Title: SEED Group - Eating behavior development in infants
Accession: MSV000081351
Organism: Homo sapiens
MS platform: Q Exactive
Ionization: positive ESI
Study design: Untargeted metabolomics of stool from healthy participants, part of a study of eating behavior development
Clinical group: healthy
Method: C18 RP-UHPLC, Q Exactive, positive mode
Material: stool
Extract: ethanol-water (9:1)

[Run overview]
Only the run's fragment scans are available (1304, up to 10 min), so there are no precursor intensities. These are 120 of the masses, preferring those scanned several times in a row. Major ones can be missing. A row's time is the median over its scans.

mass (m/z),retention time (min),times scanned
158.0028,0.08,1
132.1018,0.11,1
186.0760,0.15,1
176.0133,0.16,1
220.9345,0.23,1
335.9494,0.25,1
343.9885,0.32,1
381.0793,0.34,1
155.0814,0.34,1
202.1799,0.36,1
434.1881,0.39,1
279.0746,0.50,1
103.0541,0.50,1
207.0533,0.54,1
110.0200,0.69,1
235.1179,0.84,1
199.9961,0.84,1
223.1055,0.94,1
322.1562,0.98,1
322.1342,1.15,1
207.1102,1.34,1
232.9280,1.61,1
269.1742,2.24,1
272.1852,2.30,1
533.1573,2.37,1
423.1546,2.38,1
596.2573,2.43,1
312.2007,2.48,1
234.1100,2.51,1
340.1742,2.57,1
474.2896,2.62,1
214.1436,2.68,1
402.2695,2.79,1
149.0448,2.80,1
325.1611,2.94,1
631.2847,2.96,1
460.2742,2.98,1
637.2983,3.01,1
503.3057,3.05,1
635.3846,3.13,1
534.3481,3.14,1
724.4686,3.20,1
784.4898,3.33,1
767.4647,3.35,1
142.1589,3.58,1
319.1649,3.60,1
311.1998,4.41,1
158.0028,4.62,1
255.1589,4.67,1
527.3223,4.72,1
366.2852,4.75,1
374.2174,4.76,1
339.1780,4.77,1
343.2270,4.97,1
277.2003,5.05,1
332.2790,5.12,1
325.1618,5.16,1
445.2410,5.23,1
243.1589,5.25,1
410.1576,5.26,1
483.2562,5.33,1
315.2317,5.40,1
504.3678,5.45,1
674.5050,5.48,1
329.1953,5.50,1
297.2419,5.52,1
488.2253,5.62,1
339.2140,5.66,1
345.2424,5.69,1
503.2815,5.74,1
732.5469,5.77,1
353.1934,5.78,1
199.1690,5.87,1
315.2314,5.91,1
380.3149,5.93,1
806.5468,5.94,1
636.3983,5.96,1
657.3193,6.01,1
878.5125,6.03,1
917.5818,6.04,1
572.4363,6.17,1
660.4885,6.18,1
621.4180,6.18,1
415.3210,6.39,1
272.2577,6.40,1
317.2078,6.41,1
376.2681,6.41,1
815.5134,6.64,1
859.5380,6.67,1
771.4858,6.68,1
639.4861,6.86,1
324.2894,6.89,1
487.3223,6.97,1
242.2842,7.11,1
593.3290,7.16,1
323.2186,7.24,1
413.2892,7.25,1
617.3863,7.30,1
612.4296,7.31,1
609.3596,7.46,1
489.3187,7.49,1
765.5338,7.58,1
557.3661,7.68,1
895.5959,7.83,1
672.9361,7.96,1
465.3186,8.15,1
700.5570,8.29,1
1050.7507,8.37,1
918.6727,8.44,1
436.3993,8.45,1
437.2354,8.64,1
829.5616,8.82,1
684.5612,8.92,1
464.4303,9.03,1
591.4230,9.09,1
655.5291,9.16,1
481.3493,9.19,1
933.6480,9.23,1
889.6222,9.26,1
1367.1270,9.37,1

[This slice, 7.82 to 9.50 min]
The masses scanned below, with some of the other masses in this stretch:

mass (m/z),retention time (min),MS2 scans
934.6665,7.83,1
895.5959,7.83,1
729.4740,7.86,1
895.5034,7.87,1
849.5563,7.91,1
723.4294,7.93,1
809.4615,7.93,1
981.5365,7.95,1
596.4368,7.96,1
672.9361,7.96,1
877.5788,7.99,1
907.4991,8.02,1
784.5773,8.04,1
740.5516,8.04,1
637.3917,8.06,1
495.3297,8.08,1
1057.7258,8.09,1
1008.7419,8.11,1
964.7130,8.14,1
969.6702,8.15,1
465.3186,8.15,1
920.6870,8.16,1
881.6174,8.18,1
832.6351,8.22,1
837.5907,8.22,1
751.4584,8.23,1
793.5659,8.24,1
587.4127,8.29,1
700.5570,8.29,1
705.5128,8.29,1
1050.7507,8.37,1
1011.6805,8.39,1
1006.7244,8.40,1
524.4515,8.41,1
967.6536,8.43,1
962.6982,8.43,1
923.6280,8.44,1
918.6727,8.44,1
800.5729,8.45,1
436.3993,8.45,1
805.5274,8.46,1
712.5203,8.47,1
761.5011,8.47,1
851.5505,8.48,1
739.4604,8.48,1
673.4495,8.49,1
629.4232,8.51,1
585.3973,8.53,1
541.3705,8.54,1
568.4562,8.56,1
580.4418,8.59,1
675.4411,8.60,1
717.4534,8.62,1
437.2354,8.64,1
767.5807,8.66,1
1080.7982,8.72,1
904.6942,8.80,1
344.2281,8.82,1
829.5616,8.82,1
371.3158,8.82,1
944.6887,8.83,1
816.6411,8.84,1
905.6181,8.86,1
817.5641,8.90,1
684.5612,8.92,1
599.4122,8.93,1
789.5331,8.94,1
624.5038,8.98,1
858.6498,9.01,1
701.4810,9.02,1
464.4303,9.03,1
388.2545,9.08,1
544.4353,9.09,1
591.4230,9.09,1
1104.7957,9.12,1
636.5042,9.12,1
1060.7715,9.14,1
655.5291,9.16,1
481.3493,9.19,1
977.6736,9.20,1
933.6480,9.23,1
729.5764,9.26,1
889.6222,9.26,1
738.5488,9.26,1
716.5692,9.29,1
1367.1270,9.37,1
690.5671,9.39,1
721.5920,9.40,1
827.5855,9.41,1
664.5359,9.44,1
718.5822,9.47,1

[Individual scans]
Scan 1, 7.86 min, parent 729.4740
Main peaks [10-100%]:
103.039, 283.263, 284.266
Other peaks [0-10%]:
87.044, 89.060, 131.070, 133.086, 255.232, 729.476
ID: Ion C37H70NaO12+, likely [M+Na]+ of C37H70O12; structure open. Another ion of the same compound would help confirm this.
Peak assignments: m/z 87.044 C4H7O2+; m/z 89.060 C4H9O2+; m/z 103.039 C4H7O3+; m/z 131.070 C6H11O3+; m/z 255.232 C16H31O2+; m/z 283.263 C18H35O2+; m/z 729.476 precursor

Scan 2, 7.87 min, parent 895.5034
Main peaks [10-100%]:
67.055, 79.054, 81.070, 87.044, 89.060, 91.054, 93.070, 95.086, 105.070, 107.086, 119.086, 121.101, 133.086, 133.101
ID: Small ions: 121.101 C9H13+, 119.086 C9H11+, 107.086 C8H11+, 105.070 C8H9+, 95.086 C7H11+, 93.070 C7H9+, 91.054 C7H7+, 89.060 C4H9O2+, 87.044 C4H7O2+, 81.070 C6H9+, 79.054 C6H7+, 67.055 C5H7+.

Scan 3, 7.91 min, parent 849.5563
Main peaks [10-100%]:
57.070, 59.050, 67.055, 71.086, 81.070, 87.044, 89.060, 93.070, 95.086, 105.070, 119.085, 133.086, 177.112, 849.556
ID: [M+Na]+ of C42H82O15; a weak lead is CCCCCCCCCC(=O)OCCOCCOCCOCCOCCOCCOCCOCCOCCOCCOCCOCCOC(=O)CCCCCCC or something close to it. Another ion of the same compound would help confirm this.
Peak assignments: m/z 57.070 C4H9+; m/z 59.050 C3H7O+; m/z 67.055 C5H7+; m/z 71.086 C5H11+; m/z 81.070 C6H9+; m/z 87.044 C4H7O2+; m/z 89.060 C4H9O2+; m/z 93.070 C7H9+; m/z 95.086 C7H11+; m/z 105.070 C8H9+; m/z 119.085 C9H11+; m/z 177.112 C8H17O4+; m/z 849.556 precursor

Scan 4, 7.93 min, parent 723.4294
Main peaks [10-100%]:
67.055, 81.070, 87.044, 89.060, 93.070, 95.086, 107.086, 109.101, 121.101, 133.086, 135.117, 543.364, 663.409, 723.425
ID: Losses from the precursor: C2H4O2 to 663.409, C6H12O6 to 543.364. Formula candidates: C39H63O12+ 0.58. Top candidate: [M+H]+ of C39H62O12. Assuming C39H63O12+: fragment formulas: 663.409 C37H59O10+, 135.117 C10H15+, 121.101 C9H13+, 109.101 C8H13+, 107.086 C8H11+, 95.086 C7H11+, 93.070 C7H9+, 89.060 C4H9O2+, 87.044 C4H7O2+, 81.070 C6H9+, 67.055 C5H7+.

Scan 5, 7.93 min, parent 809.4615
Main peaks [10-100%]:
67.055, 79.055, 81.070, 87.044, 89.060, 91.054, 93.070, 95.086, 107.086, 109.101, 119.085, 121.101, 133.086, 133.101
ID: Small ions: 121.101 C9H13+, 119.085 C9H11+, 109.101 C8H13+, 107.086 C8H11+, 95.086 C7H11+, 93.070 C7H9+, 91.054 C7H7+, 89.060 C4H9O2+, 87.044 C4H7O2+, 81.070 C6H9+, 79.055 C6H7+, 67.055 C5H7+.

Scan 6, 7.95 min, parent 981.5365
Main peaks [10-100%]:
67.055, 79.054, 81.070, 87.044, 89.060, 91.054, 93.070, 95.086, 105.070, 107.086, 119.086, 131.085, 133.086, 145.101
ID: Small ions: 145.101 C11H13+, 131.085 C10H11+, 119.086 C9H11+, 107.086 C8H11+, 105.070 C8H9+, 95.086 C7H11+, 93.070 C7H9+, 91.054 C7H7+, 89.060 C4H9O2+, 87.044 C4H7O2+, 81.070 C6H9+, 79.054 C6H7+, 67.055 C5H7+.

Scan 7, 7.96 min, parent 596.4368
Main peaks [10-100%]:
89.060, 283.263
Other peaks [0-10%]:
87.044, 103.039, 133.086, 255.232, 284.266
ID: [M+NH4]+ of C30H58O10; a weak lead is CCCCCCCCCCCCCCCC(=O)OCCOCCOCCOCCOCCOCCOCC(=O)O or something close to it. Another ion of the same compound would help confirm this.
Peak assignments: m/z 87.044 C4H7O2+; m/z 89.060 C4H9O2+; m/z 103.039 C4H7O3+; m/z 255.232 C16H31O2+; m/z 283.263 C18H35O2+

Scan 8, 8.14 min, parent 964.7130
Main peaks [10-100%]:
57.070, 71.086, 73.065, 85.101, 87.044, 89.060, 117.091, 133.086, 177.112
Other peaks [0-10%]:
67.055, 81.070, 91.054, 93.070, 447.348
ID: Ion C48H102NO17+, likely [M+NH4]+ of C48H98O17; structure open.
Peak assignments: m/z 57.070 C4H9+; m/z 67.055 C5H7+; m/z 71.086 C5H11+; m/z 73.065 C4H9O+; m/z 81.070 C6H9+; m/z 85.101 C6H13+; m/z 87.044 C4H7O2+; m/z 89.060 C4H9O2+; m/z 91.054 C7H7+; m/z 93.070 C7H9+; m/z 117.091 C6H13O2+; m/z 177.112 C8H17O4+; m/z 447.348 C28H47O4+

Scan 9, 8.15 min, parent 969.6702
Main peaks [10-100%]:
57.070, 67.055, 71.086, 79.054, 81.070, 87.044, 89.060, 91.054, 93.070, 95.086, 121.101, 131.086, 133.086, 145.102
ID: Comes out with scan 8, and the two masses fit one molecule, C48H98O17, as [M+NH4]+ there and [M+Na]+ here. The ion is then C48H98NaO17+.
Peak assignments: m/z 57.070 C4H9+; m/z 67.055 C5H7+; m/z 71.086 C5H11+; m/z 79.054 C6H7+; m/z 81.070 C6H9+; m/z 87.044 C4H7O2+; m/z 89.060 C4H9O2+; m/z 91.054 C7H7+; m/z 93.070 C7H9+; m/z 95.086 C7H11+; m/z 121.101 C9H13+; m/z 131.086 C10H11+; m/z 145.102 C11H13+

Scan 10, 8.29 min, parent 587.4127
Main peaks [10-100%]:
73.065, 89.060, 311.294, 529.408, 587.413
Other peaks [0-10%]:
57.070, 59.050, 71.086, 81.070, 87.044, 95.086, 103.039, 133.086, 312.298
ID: Small ions: 103.039 C4H7O3+, 95.086 C7H11+, 89.060 C4H9O2+, 87.044 C4H7O2+, 81.070 C6H9+, 73.065 C4H9O+, 71.086 C5H11+, 59.050 C3H7O+, 57.070 C4H9+. Formula candidates: C32H59O9+ 0.29.

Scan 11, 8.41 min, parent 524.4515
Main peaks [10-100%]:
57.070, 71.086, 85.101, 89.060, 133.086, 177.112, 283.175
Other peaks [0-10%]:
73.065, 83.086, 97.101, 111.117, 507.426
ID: [M+NH4]+ of C28H58O7; a weak lead is CCCCCCCCCCCCCCCCOCCOCCOCCOCCOCCOCCO or something close to it. Likely class: Organooxygen compounds.
Peak assignments: m/z 57.070 C4H9+; m/z 71.086 C5H11+; m/z 73.065 C4H9O+; m/z 83.086 C6H11+; m/z 85.101 C6H13+; m/z 97.101 C7H13+; m/z 111.117 C8H15+; m/z 283.175 C12H27O7+; m/z 507.426 C28H59O7+ (NH3 lost)

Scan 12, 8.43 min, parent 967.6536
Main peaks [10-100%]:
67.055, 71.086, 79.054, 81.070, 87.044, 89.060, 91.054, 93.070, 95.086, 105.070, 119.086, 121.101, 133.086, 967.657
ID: Ion C48H96NaO17+, likely [M+Na]+ of C48H96O17; structure open. Another ion of the same compound would help confirm this.
Peak assignments: m/z 67.055 C5H7+; m/z 71.086 C5H11+; m/z 79.054 C6H7+; m/z 81.070 C6H9+; m/z 87.044 C4H7O2+; m/z 89.060 C4H9O2+; m/z 91.054 C7H7+; m/z 93.070 C7H9+; m/z 95.086 C7H11+; m/z 105.070 C8H9+; m/z 119.086 C9H11+; m/z 121.101 C9H13+; m/z 967.657 precursor

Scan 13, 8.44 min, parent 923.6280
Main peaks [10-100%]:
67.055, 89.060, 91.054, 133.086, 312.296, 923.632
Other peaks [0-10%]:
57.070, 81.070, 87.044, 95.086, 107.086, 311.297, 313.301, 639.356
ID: [M+Na]+ of C46H92O16; a weak lead is CCCCCCCCCCCCCCCCCC(=O)OCCOCCOCCOCCOCCOCCOCCOCCOCCOCCOCCOCCOCCOCCO or something close to it. Another ion of the same compound would help confirm this.
Peak assignments: m/z 57.070 C4H9+; m/z 67.055 C5H7+; m/z 81.070 C6H9+; m/z 87.044 C4H7O2+; m/z 89.060 C4H9O2+; m/z 91.054 C7H7+; m/z 95.086 C7H11+; m/z 107.086 C8H11+; m/z 639.356 C28H56NaO14+; m/z 923.632 precursor

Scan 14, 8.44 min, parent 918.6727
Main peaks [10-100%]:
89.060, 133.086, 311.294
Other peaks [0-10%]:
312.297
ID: Elutes with scan 13, and together they fit one molecule, C46H92O16, as [M+Na]+ there and [M+NH4]+ here. [M+NH4]+ of C46H92O16; probably CCCCCCCCCCCCCCCCCC(=O)OCCOCCOCCOCCOCCOCCOCCOCCOCCOCCOCCOCCOCCOCCO or a near isomer. Likely class: Fatty Acyls.
Peak assignments: m/z 89.060 C4H9O2+; m/z 311.294 C20H39O2+

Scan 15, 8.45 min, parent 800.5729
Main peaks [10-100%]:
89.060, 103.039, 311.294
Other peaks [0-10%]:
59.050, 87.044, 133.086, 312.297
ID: [M+NH4]+ of C40H78O14; probably CCCCCCCCCCCCCCCCCC(=O)OCCOCCOCCOCCOCCOCCOCCOCCOCCOCCOCC(=O)O or a near isomer. Likely class: Carboxylic acids and derivatives.
Peak assignments: m/z 59.050 C3H7O+; m/z 87.044 C4H7O2+; m/z 89.060 C4H9O2+; m/z 103.039 C4H7O3+; m/z 311.294 C20H39O2+

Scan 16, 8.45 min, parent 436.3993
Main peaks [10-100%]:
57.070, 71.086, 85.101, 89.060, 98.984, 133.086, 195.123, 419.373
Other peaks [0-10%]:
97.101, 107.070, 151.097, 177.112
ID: Ion C24H54NO5+, likely [M+NH4]+ of C24H50O5; structure open. Likely class: Organooxygen compounds.
Peak assignments: m/z 57.070 C4H9+; m/z 71.086 C5H11+; m/z 85.101 C6H13+; m/z 97.101 C7H13+; m/z 107.070 C4H11O3+; m/z 151.097 C6H15O4+; m/z 195.123 C8H19O5+; m/z 419.373 C24H51O5+ (NH3 lost)
Possible structures for C24H50O5 [M+NH4]+ (probability): 2-[2-[2-(2-hexadecoxyethoxy)ethoxy]ethoxy]ethanol, CCCCCCCCCCCCCCCCOCCOCCOCCOCCO: 46%; something else: 54%

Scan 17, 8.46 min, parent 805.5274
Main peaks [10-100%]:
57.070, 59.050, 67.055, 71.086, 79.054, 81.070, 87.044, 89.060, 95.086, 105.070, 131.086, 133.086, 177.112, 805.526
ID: Comes out with scan 15, and together they fit one molecule, C40H78O14, as [M+NH4]+ there and [M+Na]+ here. The ion is then C40H78NaO14+.
Peak assignments: m/z 57.070 C4H9+; m/z 59.050 C3H7O+; m/z 67.055 C5H7+; m/z 71.086 C5H11+; m/z 79.054 C6H7+; m/z 81.070 C6H9+; m/z 87.044 C4H7O2+; m/z 89.060 C4H9O2+; m/z 95.086 C7H11+; m/z 105.070 C8H9+; m/z 131.086 C10H11+; m/z 177.112 C8H17O4+; m/z 805.526 precursor
Possible structures for C40H78O14 [M+Na]+ (probability): CCCCCCCCCCCCCCCCCC(=O)OCCOCCOCCOCCOCCOCCOCCOCCOCCOCCOCC(=O)O: 39%; something else: 61%

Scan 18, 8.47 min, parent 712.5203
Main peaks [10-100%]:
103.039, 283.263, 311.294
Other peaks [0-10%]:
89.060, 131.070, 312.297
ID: [M+NH4]+ of C36H70O12; probably CCCCCCCCCCCCCCCCCC(=O)OCCOCCOCCOCCOCCOCCOCCOCCOCC(=O)O or a near isomer. Likely class: Carboxylic acids and derivatives.
Peak assignments: m/z 89.060 C4H9O2+; m/z 103.039 C4H7O3+; m/z 131.070 C6H11O3+; m/z 283.263 C18H35O2+; m/z 311.294 C20H39O2+

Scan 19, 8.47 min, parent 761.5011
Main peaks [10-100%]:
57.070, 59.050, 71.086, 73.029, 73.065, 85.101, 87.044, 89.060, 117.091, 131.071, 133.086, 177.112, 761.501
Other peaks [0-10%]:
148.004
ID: [M+Na]+ of C38H74O13; a weak lead is CCCCCCCCCCCCCCCCCC(=O)OCCOCCOCCOCCOCCOCCOCCOCCOCCOCC(=O)O or something close to it. A better scan would help confirm this.
Peak assignments: m/z 57.070 C4H9+; m/z 59.050 C3H7O+; m/z 71.086 C5H11+; m/z 73.029 C3H5O2+; m/z 73.065 C4H9O+; m/z 85.101 C6H13+; m/z 87.044 C4H7O2+; m/z 89.060 C4H9O2+; m/z 117.091 C6H13O2+; m/z 131.071 C6H11O3+; m/z 177.112 C8H17O4+; m/z 761.501 precursor

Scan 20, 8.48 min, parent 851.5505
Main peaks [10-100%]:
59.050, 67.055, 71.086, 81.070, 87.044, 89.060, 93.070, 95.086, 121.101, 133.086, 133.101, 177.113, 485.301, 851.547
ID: Best ion formula, uncertain: C42H84KO14+. Another ion of the same compound would help confirm this.
Peak assignments: m/z 59.050 C3H7O+; m/z 67.055 C5H7+; m/z 71.086 C5H11+; m/z 81.070 C6H9+; m/z 87.044 C4H7O2+; m/z 89.060 C4H9O2+; m/z 93.070 C7H9+; m/z 95.086 C7H11+; m/z 121.101 C9H13+; m/z 177.113 C8H17O4+; m/z 851.547 precursor

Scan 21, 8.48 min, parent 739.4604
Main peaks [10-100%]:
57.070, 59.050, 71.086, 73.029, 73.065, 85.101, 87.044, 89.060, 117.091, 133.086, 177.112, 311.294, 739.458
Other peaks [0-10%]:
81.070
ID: Appears at about the same time as scan 18, and together they fit one molecule, C36H70O12, as [M+NH4]+ there and [M+2Na-H]+ here. Without that clue: Small ions: 89.060 C4H9O2+, 87.044 C4H7O2+, 85.101 C6H13+, 81.070 C6H9+, 73.065 C4H9O+, 73.029 C3H5O2+, 71.086 C5H11+, 59.050 C3H7O+, 57.070 C4H9+. Formula candidates: C40H67O12+ 0.47.

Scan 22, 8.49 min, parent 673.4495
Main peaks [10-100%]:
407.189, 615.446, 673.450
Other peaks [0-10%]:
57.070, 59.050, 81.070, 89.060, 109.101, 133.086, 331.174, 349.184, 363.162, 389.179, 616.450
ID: [M+Na]+ of C34H66O11; a weak lead is CCCCCCCCCCCCCCCCCC(=O)OCCOCCOCCOCCOCCOCCOCCOCC(=O)O or something close to it. Likely class: Carboxylic acids and derivatives.
Peak assignments: m/z 57.070 C4H9+; m/z 59.050 C3H7O+; m/z 81.070 C6H9+; m/z 89.060 C4H9O2+; m/z 109.101 C8H13+; m/z 363.162 C14H28NaO9+; m/z 389.179 C16H30NaO9+; m/z 407.189 C16H32NaO10+; m/z 673.450 precursor

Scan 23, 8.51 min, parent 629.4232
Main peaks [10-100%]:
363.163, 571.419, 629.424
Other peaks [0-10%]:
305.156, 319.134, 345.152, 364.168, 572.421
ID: [M+Na]+ of C32H62O10; a weak lead is CCCCCCCCCCCCCCCCCC(=O)OCCOCCOCCOCCOCCOCCOCC(=O)O or something close to it. Likely class: Carboxylic acids and derivatives.
Peak assignments: m/z 305.156 C12H26NaO7+; m/z 345.152 C14H26NaO8+; m/z 363.163 C14H28NaO9+; m/z 629.424 precursor

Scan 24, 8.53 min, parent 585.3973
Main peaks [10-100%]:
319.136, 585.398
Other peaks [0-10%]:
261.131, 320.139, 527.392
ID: [M+Na]+ of C30H58O9; probably CCCCCCCCCCCCCCCCCC(=O)OCCOCCOCCOCCOCCOCC(=O)O or a near isomer. Likely class: Carboxylic acids and derivatives.
Peak assignments: m/z 261.131 C10H22NaO6+; m/z 319.136 C12H24NaO8+; m/z 585.398 precursor

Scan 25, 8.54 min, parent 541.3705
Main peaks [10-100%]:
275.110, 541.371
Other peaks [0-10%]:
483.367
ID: [M+Na]+ of C28H54O8; probably CCCCCCCCCCCCCCCCCC(=O)OCCOCCOCCOCCOCC(=O)O or a near isomer. Likely class: Carboxylic acids and derivatives.
Peak assignments: m/z 275.110 C10H20NaO7+; m/z 541.371 precursor

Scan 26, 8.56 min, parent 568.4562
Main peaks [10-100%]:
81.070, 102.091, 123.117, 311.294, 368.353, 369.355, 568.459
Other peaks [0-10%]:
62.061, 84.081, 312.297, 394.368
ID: The ion is C33H62NO6+. Likely class: Fatty Acyls.
Peak assignments: m/z 62.061 C2H8NO+; m/z 81.070 C6H9+; m/z 84.081 C5H10N+; m/z 102.091 C5H12NO+; m/z 123.117 C9H15+; m/z 311.294 C20H39O2+; m/z 368.353 C23H46NO2+; m/z 394.368 C25H48NO2+ (C8H14O4 lost); m/z 568.459 precursor

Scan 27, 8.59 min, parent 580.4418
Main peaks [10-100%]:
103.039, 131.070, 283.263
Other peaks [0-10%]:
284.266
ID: Elutes with scan 24, and together they fit one molecule, C30H58O9, as [M+Na]+ there and [M+NH4]+ here. So this ion is probably C30H62NO9+.
Peak assignments: m/z 103.039 C4H7O3+; m/z 131.070 C6H11O3+; m/z 283.263 C18H35O2+
Possible structures for C30H58O9 [M+NH4]+ (probability): CCCCCCCCCCCCCCCC(=O)OCCOCCOCCOCCOCCOCCOC(C)=O: 14%; something else: 86%

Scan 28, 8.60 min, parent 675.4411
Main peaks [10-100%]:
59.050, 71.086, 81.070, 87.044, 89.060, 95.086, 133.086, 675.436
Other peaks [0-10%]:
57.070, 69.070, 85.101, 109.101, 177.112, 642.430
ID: Small ions: 109.101 C8H13+, 95.086 C7H11+, 89.060 C4H9O2+, 87.044 C4H7O2+, 85.101 C6H13+, 81.070 C6H9+, 71.086 C5H11+, 69.070 C5H9+, 59.050 C3H7O+, 57.070 C4H9+.

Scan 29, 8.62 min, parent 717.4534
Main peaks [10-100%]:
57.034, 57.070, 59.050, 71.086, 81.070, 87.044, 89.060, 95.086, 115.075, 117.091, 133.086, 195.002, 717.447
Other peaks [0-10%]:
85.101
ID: Small ions: 95.086 C7H11+, 89.060 C4H9O2+, 87.044 C4H7O2+, 85.101 C6H13+, 81.070 C6H9+, 71.086 C5H11+, 59.050 C3H7O+, 57.070 C4H9+, 57.034 C3H5O+. Formula candidates: C39H66NaO10+ 0.16.

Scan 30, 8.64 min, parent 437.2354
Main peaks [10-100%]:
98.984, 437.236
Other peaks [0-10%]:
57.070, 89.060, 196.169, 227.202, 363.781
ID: Likely Nonaethylene glycol, OCCOCCOCCOCCOCCOCCOCCOCCOCCO (C18H38O10, [M+Na]+). Likely class: Organooxygen compounds. Another ion of the same compound would help confirm this.
Peak assignments: m/z 57.070 C4H9+; m/z 89.060 C4H9O2+; m/z 227.202 C14H27O2+; m/z 437.236 precursor

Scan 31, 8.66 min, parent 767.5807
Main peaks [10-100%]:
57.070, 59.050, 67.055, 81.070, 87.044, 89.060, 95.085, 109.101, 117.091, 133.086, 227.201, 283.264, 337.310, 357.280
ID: Ion C48H79O7+, likely [M+H]+ of C48H78O7; structure open. A better scan would help confirm this.
Peak assignments: m/z 57.070 C4H9+; m/z 59.050 C3H7O+; m/z 67.055 C5H7+; m/z 81.070 C6H9+; m/z 87.044 C4H7O2+; m/z 95.085 C7H11+; m/z 109.101 C8H13+; m/z 117.091 C6H13O2+; m/z 227.201 C14H27O2+; m/z 283.264 C18H35O2+; m/z 337.310 C22H41O2+; m/z 357.280 C24H37O2+
Possible structures for C48H78O7 [M+H]+ (probability): CC(CCC(=O)OC1CCC2(C)C(C1)CC(O)C1C2CCC2(C)C(C(C)CCC(=O)O)CCC12)C1CCC2C3C(O)CC4CC(O)CCC4(C)C3CCC12C: 13%; CC(CCC(=O)OC1CCC2(C)C(CCC3C2CC(O)C2(C)C(C(C)CCC(=O)O)CCC32)C1)C1CCC2C3CCC4CC(O)CCC4(C)C3CC(O)C12C: 6%; something else: 81%

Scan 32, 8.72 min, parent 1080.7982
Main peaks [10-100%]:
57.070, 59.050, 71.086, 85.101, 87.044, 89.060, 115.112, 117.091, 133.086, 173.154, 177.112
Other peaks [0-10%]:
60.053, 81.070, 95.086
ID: Ion C54H114NO19+, likely [M+NH4]+ of C54H110O19; structure open. Likely class: Organooxygen compounds.
Peak assignments: m/z 57.070 C4H9+; m/z 59.050 C3H7O+; m/z 71.086 C5H11+; m/z 81.070 C6H9+; m/z 85.101 C6H13+; m/z 87.044 C4H7O2+; m/z 89.060 C4H9O2+; m/z 95.086 C7H11+; m/z 115.112 C7H15O+; m/z 117.091 C6H13O2+; m/z 173.154 C10H21O2+; m/z 177.112 C8H17O4+
Possible structures for C54H110O19 [M+NH4]+ (probability): CCCCCCCCCCCCCCCCCCOCCOCCOCCOCCOCCOCCOCCOCCOCCOCCOCCOCCOCCOCCOCCOCCOCCOCCO: 44%; something else: 56%

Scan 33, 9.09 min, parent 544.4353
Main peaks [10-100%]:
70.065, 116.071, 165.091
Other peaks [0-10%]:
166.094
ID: The ion is C34H58NO4+. Likely class: Prenol lipids.
Peak assignments: m/z 70.065 C4H8N+; m/z 116.071 C5H10NO2+; m/z 165.091 C10H13O2+

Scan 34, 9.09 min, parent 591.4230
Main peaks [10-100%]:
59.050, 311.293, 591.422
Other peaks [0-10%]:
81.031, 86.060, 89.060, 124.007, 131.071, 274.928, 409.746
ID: Small ions: 131.071 C6H11O3+, 89.060 C4H9O2+, 86.060 C4H8NO+, 59.050 C3H7O+.

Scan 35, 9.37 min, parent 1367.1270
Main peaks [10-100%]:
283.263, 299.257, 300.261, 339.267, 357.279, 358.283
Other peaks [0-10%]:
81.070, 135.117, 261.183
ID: Ion C84H152NO12+, likely [2M+NH4]+ of C42H74O6; structure open. Another ion of the same compound would help confirm this.
Peak assignments: m/z 81.070 C6H9+; m/z 135.117 C10H15+; m/z 283.263 C18H35O2+; m/z 299.257 C18H35O3+; m/z 339.267 C24H35O+; m/z 357.279 C24H37O2+

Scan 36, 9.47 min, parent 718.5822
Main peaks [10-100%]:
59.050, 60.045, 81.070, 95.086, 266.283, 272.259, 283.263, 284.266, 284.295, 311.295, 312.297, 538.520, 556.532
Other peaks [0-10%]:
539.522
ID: Ion C40H80NO9+, likely [M+H]+ of C40H79NO9; structure open.
Peak assignments: m/z 59.050 C3H7O+; m/z 60.045 C2H6NO+; m/z 81.070 C6H9+; m/z 95.086 C7H11+; m/z 266.283 C18H36N+; m/z 272.259 C16H34NO2+; m/z 283.263 C18H35O2+; m/z 284.295 C18H38NO+; m/z 311.295 C20H39O2+; m/z 538.520 C34H68NO3+ (C6H12O6 lost); m/z 556.532 C34H70NO4+ (C6H10O5 lost)

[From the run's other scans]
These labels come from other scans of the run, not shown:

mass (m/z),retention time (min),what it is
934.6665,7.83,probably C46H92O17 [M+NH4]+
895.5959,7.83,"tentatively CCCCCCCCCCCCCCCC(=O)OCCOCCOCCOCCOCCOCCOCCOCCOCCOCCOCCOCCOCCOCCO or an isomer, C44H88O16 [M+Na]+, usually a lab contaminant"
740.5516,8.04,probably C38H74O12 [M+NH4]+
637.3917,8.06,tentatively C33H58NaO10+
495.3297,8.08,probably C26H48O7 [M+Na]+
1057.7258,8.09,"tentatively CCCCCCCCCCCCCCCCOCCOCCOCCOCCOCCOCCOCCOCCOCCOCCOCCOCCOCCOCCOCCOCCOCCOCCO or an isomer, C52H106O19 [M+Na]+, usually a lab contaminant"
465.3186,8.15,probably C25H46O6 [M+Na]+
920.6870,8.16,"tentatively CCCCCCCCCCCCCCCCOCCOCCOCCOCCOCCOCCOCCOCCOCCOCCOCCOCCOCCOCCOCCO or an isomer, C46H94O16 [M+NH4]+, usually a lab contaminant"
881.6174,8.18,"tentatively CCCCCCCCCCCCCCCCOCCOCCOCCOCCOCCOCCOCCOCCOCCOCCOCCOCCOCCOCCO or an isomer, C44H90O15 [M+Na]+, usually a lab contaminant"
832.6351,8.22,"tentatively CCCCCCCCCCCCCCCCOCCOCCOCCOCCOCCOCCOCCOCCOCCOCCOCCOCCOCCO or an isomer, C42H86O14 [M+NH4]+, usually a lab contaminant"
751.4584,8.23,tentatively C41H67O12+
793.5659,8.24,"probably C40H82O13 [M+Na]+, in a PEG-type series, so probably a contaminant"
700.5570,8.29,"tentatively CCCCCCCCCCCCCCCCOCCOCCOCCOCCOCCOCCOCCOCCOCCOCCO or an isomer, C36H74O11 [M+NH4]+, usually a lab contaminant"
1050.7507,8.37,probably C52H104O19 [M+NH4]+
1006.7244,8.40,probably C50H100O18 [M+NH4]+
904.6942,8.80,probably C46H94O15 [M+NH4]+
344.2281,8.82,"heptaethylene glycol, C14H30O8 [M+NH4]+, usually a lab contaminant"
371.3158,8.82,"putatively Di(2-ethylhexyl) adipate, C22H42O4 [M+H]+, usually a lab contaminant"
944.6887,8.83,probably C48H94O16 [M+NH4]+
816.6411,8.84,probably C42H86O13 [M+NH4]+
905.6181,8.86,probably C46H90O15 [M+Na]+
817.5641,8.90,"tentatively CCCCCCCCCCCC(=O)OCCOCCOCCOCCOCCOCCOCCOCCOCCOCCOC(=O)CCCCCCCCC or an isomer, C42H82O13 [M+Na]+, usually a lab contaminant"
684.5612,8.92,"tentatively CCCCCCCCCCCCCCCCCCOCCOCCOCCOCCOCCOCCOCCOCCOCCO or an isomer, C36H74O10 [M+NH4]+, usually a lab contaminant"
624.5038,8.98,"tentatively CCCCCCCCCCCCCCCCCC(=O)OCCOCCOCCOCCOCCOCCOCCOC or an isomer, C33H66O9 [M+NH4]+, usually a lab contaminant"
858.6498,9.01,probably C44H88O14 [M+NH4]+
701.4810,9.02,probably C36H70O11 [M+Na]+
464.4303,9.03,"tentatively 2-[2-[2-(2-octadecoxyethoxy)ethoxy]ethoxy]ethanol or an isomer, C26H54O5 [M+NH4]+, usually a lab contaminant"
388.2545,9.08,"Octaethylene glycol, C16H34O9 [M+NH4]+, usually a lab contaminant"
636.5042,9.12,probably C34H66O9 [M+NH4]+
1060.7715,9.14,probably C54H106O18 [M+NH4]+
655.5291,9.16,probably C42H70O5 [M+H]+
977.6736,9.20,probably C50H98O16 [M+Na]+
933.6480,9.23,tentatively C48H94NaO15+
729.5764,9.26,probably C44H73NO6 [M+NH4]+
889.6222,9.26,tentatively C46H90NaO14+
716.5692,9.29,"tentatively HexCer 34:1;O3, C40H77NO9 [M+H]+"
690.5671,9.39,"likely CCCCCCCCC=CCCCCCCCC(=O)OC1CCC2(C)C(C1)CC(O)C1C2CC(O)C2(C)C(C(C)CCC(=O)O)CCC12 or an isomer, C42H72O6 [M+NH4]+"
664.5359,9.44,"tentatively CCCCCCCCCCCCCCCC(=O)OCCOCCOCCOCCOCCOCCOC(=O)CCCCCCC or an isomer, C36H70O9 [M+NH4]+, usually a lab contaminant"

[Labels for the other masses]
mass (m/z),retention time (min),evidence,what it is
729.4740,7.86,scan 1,probably C37H70O12 [M+Na]+
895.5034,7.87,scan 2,unknown
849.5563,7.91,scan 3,"tentatively CCCCCCCCCC(=O)OCCOCCOCCOCCOCCOCCOCCOCCOCCOCCOCCOCCOC(=O)CCCCCCC or an isomer, C42H82O15 [M+Na]+, usually a lab contaminant"
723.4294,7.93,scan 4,unknown
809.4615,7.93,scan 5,unknown
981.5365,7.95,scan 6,unknown
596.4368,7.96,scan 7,"tentatively CCCCCCCCCCCCCCCC(=O)OCCOCCOCCOCCOCCOCCOCC(=O)O or an isomer, C30H58O10 [M+NH4]+, usually a lab contaminant"
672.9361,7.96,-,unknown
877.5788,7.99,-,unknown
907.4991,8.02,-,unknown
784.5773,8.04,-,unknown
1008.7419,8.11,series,"probably a PEG-type polymer or detergent, in a series 44.026 Da apart in neutral mass"
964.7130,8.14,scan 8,"probably C48H98O17 [M+NH4]+, in a PEG-type series, so probably a contaminant"
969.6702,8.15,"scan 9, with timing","probably [M+Na]+ of the molecule that gives 964.7130 (C48H98O17), in a PEG-type series, so probably a contaminant"
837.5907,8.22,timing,"probably [M+Na]+ of the molecule that gives 832.6351 (C42H86O14), usually a lab contaminant"
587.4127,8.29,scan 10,unknown
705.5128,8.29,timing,"probably [M+Na]+ of the molecule that gives 700.5570 (C36H74O11), usually a lab contaminant"
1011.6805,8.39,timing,probably [M+Na]+ of the molecule that gives 1006.7244 (C50H100O18)
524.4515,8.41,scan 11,"tentatively CCCCCCCCCCCCCCCCOCCOCCOCCOCCOCCOCCO or an isomer, C28H58O7 [M+NH4]+, usually a lab contaminant"
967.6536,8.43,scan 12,probably C48H96O17 [M+Na]+
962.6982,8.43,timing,probably [M+NH4]+ of the molecule that gives 967.6536 (C48H96O17)
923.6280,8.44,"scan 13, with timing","probably [M+Na]+ of the molecule that gives 918.6727 (C46H92O16), usually a lab contaminant"
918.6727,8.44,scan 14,"likely CCCCCCCCCCCCCCCCCC(=O)OCCOCCOCCOCCOCCOCCOCCOCCOCCOCCOCCOCCOCCOCCO or an isomer, C46H92O16 [M+NH4]+, usually a lab contaminant"
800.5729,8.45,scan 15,"likely CCCCCCCCCCCCCCCCCC(=O)OCCOCCOCCOCCOCCOCCOCCOCCOCCOCCOCC(=O)O or an isomer, C40H78O14 [M+NH4]+, usually a lab contaminant"
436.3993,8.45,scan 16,probably C24H50O5 [M+NH4]+
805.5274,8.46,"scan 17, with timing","probably [M+Na]+ of the molecule that gives 800.5729 (C40H78O14), usually a lab contaminant"
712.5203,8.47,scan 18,"likely CCCCCCCCCCCCCCCCCC(=O)OCCOCCOCCOCCOCCOCCOCCOCCOCC(=O)O or an isomer, C36H70O12 [M+NH4]+, usually a lab contaminant"
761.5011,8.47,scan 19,"tentatively CCCCCCCCCCCCCCCCCC(=O)OCCOCCOCCOCCOCCOCCOCCOCCOCCOCC(=O)O or an isomer, C38H74O13 [M+Na]+, usually a lab contaminant"
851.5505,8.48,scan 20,tentatively C42H84KO14+
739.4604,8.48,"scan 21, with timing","probably [M+2Na-H]+ of the molecule that gives 712.5203 (C36H70O12), usually a lab contaminant"
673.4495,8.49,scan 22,"tentatively CCCCCCCCCCCCCCCCCC(=O)OCCOCCOCCOCCOCCOCCOCCOCC(=O)O or an isomer, C34H66O11 [M+Na]+, usually a lab contaminant"
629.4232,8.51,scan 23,"tentatively CCCCCCCCCCCCCCCCCC(=O)OCCOCCOCCOCCOCCOCCOCC(=O)O or an isomer, C32H62O10 [M+Na]+, usually a lab contaminant"
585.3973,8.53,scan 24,"likely CCCCCCCCCCCCCCCCCC(=O)OCCOCCOCCOCCOCCOCC(=O)O or an isomer, C30H58O9 [M+Na]+, usually a lab contaminant"
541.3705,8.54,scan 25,"likely CCCCCCCCCCCCCCCCCC(=O)OCCOCCOCCOCCOCC(=O)O or an isomer, C28H54O8 [M+Na]+, usually a lab contaminant"
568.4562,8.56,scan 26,C33H62NO6+
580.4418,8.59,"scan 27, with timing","probably [M+NH4]+ of the molecule that gives 585.3973 (C30H58O9), usually a lab contaminant"
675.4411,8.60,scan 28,unknown
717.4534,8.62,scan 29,unknown
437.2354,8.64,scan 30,"likely Nonaethylene glycol, C18H38O10 [M+Na]+, usually a lab contaminant"
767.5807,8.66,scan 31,probably C48H78O7 [M+H]+
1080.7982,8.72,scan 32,probably C54H110O19 [M+NH4]+
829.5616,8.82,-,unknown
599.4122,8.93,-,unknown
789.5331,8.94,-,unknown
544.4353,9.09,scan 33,C34H58NO4+
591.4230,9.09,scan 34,unknown
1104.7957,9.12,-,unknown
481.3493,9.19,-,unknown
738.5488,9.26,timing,probably [M+Na]+ of the molecule that gives 716.5692 (tentatively HexCer 34:1;O3)
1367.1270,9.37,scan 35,probably C42H74O6 [2M+NH4]+
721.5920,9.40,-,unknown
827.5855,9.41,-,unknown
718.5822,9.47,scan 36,probably C40H79NO9 [M+H]+

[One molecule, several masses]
- At 8.14 min, 2 masses probably come from one molecule, C48H98O17, in a PEG-type series, so probably a contaminant: 964.7130 [M+NH4]+ and 969.6702 [M+Na]+.
- At 8.22 min, 2 masses probably come from one molecule, tentatively CCCCCCCCCCCCCCCCOCCOCCOCCOCCOCCOCCOCCOCCOCCOCCOCCOCCOCCO or an isomer (C42H86O14), usually a lab contaminant: 832.6351 [M+NH4]+ and 837.5907 [M+Na]+.
- At 8.29 min, 2 masses probably come from one molecule, tentatively CCCCCCCCCCCCCCCCOCCOCCOCCOCCOCCOCCOCCOCCOCCOCCO or an isomer (C36H74O11), usually a lab contaminant: 700.5570 [M+NH4]+ and 705.5128 [M+Na]+.
- At 8.40 min, 2 masses probably come from one molecule, C50H100O18: 1006.7244 [M+NH4]+ and 1011.6805 [M+Na]+.
- At 8.43 min, 2 masses probably come from one molecule, C48H96O17: 967.6536 [M+Na]+ and 962.6982 [M+NH4]+.
- At 8.44 min, 2 masses probably come from one molecule, likely CCCCCCCCCCCCCCCCCC(=O)OCCOCCOCCOCCOCCOCCOCCOCCOCCOCCOCCOCCOCCOCCO or an isomer (C46H92O16), usually a lab contaminant: 918.6727 [M+NH4]+ and 923.6280 [M+Na]+.
- At 8.45 min, 2 masses probably come from one molecule, likely CCCCCCCCCCCCCCCCCC(=O)OCCOCCOCCOCCOCCOCCOCCOCCOCCOCCOCC(=O)O or an isomer (C40H78O14), usually a lab contaminant: 800.5729 [M+NH4]+ and 805.5274 [M+Na]+.
- At 8.47 min, 2 masses probably come from one molecule, likely CCCCCCCCCCCCCCCCCC(=O)OCCOCCOCCOCCOCCOCCOCCOCCOCC(=O)O or an isomer (C36H70O12), usually a lab contaminant: 712.5203 [M+NH4]+ and 739.4604 [M+2Na-H]+.
- At 8.53 min, 2 masses probably come from one molecule, likely CCCCCCCCCCCCCCCCCC(=O)OCCOCCOCCOCCOCCOCC(=O)O or an isomer (C30H58O9), usually a lab contaminant: 585.3973 [M+Na]+ and 580.4418 [M+NH4]+.
- At 9.29 min, 2 masses probably come from one molecule, tentatively HexCer 34:1;O3 (C40H77NO9): 716.5692 [M+H]+ and 738.5488 [M+Na]+.